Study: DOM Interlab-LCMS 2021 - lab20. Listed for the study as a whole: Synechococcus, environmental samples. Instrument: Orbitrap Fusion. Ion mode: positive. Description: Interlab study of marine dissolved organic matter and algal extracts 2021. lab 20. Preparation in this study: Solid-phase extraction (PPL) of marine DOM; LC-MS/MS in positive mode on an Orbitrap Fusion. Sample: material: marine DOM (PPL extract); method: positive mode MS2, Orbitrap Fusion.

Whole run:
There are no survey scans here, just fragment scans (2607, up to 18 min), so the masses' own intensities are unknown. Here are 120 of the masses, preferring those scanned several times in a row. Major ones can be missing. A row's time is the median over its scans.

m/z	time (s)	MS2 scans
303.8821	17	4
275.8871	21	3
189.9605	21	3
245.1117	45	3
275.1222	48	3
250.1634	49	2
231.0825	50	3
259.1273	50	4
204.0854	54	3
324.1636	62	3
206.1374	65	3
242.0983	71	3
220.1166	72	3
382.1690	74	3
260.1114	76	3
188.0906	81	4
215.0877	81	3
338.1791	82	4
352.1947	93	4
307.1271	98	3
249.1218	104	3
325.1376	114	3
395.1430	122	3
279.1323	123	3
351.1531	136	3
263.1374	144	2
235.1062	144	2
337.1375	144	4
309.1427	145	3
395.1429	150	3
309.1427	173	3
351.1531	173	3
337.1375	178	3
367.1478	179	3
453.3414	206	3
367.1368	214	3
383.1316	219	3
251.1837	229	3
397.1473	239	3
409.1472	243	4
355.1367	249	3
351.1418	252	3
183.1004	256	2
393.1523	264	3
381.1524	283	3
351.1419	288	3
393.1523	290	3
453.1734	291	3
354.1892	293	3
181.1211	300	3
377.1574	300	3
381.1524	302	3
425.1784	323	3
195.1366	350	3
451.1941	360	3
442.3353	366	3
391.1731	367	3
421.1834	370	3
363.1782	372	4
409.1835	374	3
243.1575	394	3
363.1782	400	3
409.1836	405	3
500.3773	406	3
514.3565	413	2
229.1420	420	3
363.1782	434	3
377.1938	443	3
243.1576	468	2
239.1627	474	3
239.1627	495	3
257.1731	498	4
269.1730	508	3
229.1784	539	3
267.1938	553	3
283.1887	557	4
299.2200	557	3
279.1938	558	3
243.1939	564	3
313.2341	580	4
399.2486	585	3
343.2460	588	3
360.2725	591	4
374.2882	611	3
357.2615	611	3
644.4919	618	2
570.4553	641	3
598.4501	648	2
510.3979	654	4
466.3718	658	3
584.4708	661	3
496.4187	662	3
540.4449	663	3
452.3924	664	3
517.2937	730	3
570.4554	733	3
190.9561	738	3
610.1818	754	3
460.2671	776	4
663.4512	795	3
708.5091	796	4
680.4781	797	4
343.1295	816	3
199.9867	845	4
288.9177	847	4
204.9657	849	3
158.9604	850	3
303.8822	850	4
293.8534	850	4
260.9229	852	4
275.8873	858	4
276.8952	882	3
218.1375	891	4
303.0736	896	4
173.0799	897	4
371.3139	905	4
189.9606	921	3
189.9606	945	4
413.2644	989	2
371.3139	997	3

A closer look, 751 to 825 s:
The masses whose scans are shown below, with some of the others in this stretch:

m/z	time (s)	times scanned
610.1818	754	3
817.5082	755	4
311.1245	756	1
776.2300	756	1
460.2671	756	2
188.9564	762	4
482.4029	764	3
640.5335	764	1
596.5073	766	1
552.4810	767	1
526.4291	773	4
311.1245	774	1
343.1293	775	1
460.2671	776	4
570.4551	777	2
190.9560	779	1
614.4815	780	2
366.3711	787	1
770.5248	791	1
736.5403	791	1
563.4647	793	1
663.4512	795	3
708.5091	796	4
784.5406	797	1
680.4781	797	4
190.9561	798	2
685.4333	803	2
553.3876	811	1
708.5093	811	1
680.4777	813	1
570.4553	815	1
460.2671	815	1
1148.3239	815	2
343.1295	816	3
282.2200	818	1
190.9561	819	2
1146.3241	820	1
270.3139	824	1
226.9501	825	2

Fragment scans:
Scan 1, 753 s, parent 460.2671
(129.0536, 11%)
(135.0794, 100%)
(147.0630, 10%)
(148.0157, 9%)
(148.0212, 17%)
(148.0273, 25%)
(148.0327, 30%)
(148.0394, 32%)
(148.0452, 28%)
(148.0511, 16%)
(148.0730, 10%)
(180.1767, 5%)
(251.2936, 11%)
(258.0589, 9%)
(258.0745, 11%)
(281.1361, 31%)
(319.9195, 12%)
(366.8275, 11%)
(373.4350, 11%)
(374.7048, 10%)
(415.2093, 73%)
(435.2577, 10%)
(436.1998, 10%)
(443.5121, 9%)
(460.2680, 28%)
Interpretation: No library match. No confident formula. Precursor loses C2H7N to 415.2093. Fragments with one fitting formula: 135.0794 C9H11O+, 129.0536 C6H9O3+.

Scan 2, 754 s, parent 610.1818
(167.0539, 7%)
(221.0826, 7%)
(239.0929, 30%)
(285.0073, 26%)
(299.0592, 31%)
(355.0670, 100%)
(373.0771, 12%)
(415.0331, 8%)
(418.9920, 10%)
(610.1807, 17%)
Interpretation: Likely siloxane background ion.

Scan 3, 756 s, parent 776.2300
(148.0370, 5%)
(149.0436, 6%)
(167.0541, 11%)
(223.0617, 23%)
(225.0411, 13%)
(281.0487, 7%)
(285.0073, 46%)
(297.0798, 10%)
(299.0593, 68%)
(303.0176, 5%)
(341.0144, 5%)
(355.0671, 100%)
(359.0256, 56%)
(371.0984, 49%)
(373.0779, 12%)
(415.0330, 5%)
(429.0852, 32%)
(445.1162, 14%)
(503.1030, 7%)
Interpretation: Likely siloxane background ion.

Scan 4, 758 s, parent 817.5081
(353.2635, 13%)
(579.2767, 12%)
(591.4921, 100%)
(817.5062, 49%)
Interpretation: Tentatively the lipid SQDG 32:0 (C41H78O12S, [M+Na]+).
Assigned peaks:
- 353.2635 C19H38NaO4+
- 579.2767 C25H48NaO11S+
- 817.5062 precursor

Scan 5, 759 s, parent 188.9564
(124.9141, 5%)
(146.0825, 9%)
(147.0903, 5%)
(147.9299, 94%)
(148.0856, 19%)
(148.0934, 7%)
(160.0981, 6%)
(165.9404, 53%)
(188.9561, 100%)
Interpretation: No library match. No confident formula.

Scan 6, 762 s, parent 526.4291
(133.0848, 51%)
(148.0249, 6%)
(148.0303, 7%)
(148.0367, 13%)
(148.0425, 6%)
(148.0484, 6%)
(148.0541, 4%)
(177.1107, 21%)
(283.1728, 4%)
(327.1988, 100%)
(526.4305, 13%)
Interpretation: Ion C27H60NO8+, likely [M+NH4]+ of C27H56O8; structure open. Class: Organooxygen compounds. A better scan would help confirm this.
Assigned peaks:
- 283.1728 C12H27O7+
- 327.1988 C14H31O8+
- 526.4305 precursor

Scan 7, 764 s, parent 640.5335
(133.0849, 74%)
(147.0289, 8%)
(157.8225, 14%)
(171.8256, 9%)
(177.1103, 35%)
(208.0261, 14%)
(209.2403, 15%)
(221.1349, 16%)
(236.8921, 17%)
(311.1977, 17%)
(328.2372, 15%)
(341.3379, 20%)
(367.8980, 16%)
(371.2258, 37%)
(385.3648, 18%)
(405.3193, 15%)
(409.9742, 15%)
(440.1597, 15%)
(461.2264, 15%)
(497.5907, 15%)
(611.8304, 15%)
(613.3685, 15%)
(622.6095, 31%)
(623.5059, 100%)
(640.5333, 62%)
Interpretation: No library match. No confident formula. Precursor loses NH3 to 623.5059. Fragments with one fitting formula: 133.0849 C6H13O3+. Often a marker: 133.0849 (polyethylene glycol unit); isomers are possible.

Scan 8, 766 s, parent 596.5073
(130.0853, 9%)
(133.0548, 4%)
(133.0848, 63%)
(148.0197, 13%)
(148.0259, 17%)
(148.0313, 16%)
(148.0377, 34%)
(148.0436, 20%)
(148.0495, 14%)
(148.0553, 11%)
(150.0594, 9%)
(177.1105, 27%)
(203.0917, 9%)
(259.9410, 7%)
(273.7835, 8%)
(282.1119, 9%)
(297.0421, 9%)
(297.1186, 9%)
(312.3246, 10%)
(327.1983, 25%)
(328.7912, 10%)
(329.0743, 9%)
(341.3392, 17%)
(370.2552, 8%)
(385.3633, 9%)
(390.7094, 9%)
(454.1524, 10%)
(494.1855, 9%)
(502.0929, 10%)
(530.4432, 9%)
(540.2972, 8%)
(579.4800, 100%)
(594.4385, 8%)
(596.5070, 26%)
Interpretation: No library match. No confident formula. Precursor loses NH3 to 579.4800. Fragments with one fitting formula: 148.0377 C8H6NO2+, 133.0848 C6H13O3+, 130.0853 C6H12NO2+. Often a marker: 133.0848 (polyethylene glycol unit); isomers are possible.

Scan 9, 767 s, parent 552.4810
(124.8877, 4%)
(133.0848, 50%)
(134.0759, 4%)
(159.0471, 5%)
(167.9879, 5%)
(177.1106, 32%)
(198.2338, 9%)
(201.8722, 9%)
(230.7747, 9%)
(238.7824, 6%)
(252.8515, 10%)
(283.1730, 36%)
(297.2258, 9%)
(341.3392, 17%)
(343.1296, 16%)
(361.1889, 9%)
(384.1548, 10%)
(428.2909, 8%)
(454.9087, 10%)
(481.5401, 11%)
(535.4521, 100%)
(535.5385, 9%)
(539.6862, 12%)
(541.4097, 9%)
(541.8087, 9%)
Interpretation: Ion formula probably C30H66NO7+. This spectrum alone may not be enough to confirm it.
Assigned peaks:
- 283.1730 C12H27O7+
- 535.4521 C30H63O7+ loss of NH3
Possible structures for C30H62O7 [M+NH4]+ (probability):
- CCCCCCCCCCCCCCCCCCOCCOCCOCCOCCOCCOCCO: 0.22
- not listed: 0.78

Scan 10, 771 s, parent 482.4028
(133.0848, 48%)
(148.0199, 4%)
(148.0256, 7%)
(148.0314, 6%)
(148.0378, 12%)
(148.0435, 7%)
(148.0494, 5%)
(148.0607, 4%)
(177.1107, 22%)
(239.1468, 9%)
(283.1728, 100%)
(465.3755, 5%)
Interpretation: Ion C25H56NO7+, likely [M+NH4]+ of C25H52O7; structure open.
Assigned peaks:
- 239.1468 C10H23O6+
- 283.1728 C12H27O7+
- 465.3755 C25H53O7+ loss of NH3
Possible structures for C25H52O7 [M+NH4]+ (probability):
- CCCCCCCCCCCCCOCCOCCOCCOCCOCCOCCO: 0.24
- CCCCCCCCCCCC(C)OCCOCCOCCOCCOCCOCCO (in silico): 0.08
- not listed: 0.68

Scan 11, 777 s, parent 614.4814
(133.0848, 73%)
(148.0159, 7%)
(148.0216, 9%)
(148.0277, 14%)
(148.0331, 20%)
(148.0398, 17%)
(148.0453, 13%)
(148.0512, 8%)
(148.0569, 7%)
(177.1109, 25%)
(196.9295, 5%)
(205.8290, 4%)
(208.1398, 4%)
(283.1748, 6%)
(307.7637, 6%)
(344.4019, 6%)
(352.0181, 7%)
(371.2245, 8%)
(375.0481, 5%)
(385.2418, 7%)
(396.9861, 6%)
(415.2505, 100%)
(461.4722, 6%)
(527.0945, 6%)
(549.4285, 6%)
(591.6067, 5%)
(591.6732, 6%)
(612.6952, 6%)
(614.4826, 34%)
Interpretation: Ion C31H68NO10+, likely [M+NH4]+ of C31H64O10; structure open. A better scan would help confirm this.
Assigned peaks:
- 133.0848 C6H13O3+
- 177.1109 C8H17O4+
- 371.2245 C16H35O9+
- 415.2505 C18H39O10+
- 614.4826 precursor

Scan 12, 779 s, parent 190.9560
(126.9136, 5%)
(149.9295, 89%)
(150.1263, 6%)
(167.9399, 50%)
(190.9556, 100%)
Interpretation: Likely inorganic or metal-containing ion.

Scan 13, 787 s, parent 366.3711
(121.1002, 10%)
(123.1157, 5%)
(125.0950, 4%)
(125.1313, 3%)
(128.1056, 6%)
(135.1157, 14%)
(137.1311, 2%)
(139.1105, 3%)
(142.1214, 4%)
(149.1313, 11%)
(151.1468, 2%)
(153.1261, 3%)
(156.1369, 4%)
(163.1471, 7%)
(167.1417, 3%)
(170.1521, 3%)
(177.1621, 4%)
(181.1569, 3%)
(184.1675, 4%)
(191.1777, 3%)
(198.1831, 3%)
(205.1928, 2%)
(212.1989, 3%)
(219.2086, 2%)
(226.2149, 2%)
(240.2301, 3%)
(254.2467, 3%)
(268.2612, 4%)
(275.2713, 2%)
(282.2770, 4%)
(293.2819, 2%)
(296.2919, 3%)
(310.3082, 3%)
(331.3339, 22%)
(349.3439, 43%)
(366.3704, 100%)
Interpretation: Ion C24H48NO+, likely [M+H]+ of C24H47NO; structure open. Class: Fatty Acyls.
Assigned peaks:
- 121.1002 C9H13+
- 123.1157 C9H15+
- 125.0950 C8H13O+
- 125.1313 C9H17+
- 128.1056 C7H14NO+
- 135.1157 C10H15+
- 137.1311 C10H17+
- 139.1105 C9H15O+
- 142.1214 C8H16NO+
- 149.1313 C11H17+
- 151.1468 C11H19+
- 153.1261 C10H17O+
- 156.1369 C9H18NO+
- 163.1471 C12H19+
- 167.1417 C11H19O+
- 170.1521 C10H20NO+
- 177.1621 C13H21+
- 181.1569 C12H21O+
- 184.1675 C11H22NO+
- 191.1777 C14H23+
- 198.1831 C12H24NO+
- 212.1989 C13H26NO+
- 226.2149 C14H28NO+
- 240.2301 C15H30NO+
- 254.2467 C16H32NO+
- 268.2612 C17H34NO+ loss of C7H14
- 282.2770 C18H36NO+ loss of C6H12
- 293.2819 C20H37O+ loss of C4H11N
- 296.2919 C19H38NO+ loss of C5H10
- 310.3082 C20H40NO+ loss of C4H8
- 331.3339 C24H43+ loss of H2O + NH3
- 349.3439 C24H45O+ loss of NH3
- 366.3704 precursor

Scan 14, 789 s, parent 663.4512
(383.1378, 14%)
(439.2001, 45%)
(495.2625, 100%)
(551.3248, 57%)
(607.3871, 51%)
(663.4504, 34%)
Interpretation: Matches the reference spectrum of Tris(2,4-di-tert-butylphenyl)phosphate. Formula C42H63O4P, ion [M+H]+, structure C(C)(C)(C)c1ccc(OP(=O)(Oc2ccc(C(C)(C)C)cc2C(C)(C)C)Oc2ccc(C(C)(C)C)cc2C(C)(C)C)c(C(C)(C)C)c1. Class: Organic acids and derivatives / Organic phosphoric acids and derivatives.
Assigned peaks:
- 383.1378 C22H24O4P+
- 439.2001 C26H32O4P+
- 495.2625 C30H40O4P+
- 551.3248 C34H48O4P+
- 607.3871 C38H56O4P+ loss of C4H8
- 663.4504 precursor

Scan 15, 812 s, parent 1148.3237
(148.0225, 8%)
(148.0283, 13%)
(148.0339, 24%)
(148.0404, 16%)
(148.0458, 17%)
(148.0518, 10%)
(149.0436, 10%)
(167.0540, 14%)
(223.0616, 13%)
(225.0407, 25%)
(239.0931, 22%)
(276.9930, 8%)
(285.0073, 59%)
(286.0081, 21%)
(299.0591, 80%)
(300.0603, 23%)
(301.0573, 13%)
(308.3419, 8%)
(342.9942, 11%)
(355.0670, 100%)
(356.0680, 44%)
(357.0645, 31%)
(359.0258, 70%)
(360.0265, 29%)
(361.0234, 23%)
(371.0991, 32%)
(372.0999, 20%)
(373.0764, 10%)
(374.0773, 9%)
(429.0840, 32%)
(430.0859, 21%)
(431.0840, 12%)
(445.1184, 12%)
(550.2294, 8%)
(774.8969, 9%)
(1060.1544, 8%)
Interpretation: Likely siloxane background ion.

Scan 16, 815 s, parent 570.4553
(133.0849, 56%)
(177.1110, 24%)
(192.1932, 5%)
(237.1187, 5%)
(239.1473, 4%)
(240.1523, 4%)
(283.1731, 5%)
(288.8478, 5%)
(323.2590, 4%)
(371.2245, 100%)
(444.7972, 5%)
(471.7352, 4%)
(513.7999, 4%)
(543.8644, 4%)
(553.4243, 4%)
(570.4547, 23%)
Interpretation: Ion C29H64NO9+, likely [M+NH4]+ of C29H60O9; structure open.
Assigned peaks:
- 133.0849 C6H13O3+
- 177.1110 C8H17O4+
- 239.1473 C10H23O6+
- 283.1731 C12H27O7+
- 371.2245 C16H35O9+
- 570.4547 precursor
Possible structures for C29H60O9 [M+NH4]+ (probability):
- CCCCCCCCCCCC(C)OCCOCCOCCOCCOCCOCCOCCOCCO: 0.23
- CCCCCCCCCCCCCOCCOCCOCCOCCOCCOCCOCCOCCO: 0.06
- CCCCCCC(CCCCCC)OCCOCCOCCOCCOCCOCCOCCOCCO (in silico): 0.03
- not listed: 0.68

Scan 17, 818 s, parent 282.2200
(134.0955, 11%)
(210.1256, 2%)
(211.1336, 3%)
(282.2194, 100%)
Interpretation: Ion C20H28N+, likely [M+H]+ of C20H27N; structure open. Class: Benzene and substituted derivatives.
Assigned peaks:
- 134.0955 C9H12N+
- 210.1256 C15H16N+ loss of C5H12
- 211.1336 C15H17N+•
- 282.2194 precursor
Possible structures for C20H27N [M+H]+ (probability):
- N-phenyl-4-(2,4,4-trimethylpentan-2-yl)aniline, CC(C)(C)CC(C)(C)c1ccc(Nc2ccccc2)cc1: 0.35
- DBDPA, CC(C)(C)c1ccc(Nc2ccc(C(C)(C)C)cc2)cc1: 0.10
- 4-(2-methylheptan-2-yl)-N-phenylaniline, CCCCCC(C)(C)c1ccc(Nc2ccccc2)cc1: 0.06
- not listed: 0.49

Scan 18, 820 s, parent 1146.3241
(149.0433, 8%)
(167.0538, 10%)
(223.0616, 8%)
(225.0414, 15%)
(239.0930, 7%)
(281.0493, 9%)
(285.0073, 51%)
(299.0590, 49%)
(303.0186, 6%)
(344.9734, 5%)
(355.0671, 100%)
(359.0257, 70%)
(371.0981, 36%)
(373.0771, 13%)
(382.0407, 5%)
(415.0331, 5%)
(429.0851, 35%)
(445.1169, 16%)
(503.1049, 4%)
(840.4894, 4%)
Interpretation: Likely siloxane background ion.

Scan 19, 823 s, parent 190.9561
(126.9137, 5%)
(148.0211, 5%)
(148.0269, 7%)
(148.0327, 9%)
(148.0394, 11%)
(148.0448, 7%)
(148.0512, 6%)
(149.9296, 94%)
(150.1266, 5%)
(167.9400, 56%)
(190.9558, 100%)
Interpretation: Likely inorganic or metal-containing ion.

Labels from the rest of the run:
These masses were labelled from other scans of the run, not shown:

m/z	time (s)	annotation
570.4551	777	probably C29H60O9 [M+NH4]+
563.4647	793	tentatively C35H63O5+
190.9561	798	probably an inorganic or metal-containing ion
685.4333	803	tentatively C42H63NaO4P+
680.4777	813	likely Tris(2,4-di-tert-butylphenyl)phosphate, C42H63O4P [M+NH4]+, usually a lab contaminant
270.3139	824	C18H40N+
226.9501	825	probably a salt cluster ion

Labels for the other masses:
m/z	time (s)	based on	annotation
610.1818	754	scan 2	probably a siloxane background ion
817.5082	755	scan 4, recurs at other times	tentatively SQDG 32:0, C41H78O12S [M+Na]+ (perhaps background, or a peak's tail)
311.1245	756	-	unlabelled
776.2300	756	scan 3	probably a siloxane background ion
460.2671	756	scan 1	unlabelled
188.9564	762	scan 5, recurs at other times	unlabelled (perhaps background, or a peak's tail)
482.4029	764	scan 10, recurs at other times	probably C25H52O7 [M+NH4]+ (perhaps background, or a peak's tail)
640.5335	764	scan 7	unlabelled
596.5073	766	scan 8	unlabelled
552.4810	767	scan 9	tentatively C30H66NO7+
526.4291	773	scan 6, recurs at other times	probably C27H56O8 [M+NH4]+ (perhaps background, or a peak's tail)
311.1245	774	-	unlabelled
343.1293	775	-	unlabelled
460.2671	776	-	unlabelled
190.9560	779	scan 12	probably an inorganic or metal-containing ion
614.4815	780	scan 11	probably C31H64O10 [M+NH4]+
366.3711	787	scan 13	probably C24H47NO [M+H]+
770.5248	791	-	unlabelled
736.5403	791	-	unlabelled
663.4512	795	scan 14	putatively Tris(2,4-di-tert-butylphenyl)phosphate, C42H63O4P [M+H]+, usually a lab contaminant
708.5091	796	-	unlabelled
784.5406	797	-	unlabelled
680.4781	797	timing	probably [M+NH4]+ of the molecule that gives 663.4512 (putatively Tris(2,4-di-tert-butylphenyl)phosphate), usually a lab contaminant
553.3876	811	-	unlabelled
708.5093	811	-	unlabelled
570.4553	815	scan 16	probably C29H60O9 [M+NH4]+
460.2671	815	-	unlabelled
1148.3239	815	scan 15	probably a siloxane background ion
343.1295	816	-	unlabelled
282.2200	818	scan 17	probably C20H27N [M+H]+
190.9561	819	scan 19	probably an inorganic or metal-containing ion
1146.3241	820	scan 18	probably a siloxane background ion

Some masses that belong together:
- At 795 s, 2 masses probably come from one molecule, putatively Tris(2,4-di-tert-butylphenyl)phosphate (C42H63O4P), usually a lab contaminant: 663.4512 [M+H]+ and 680.4781 [M+NH4]+.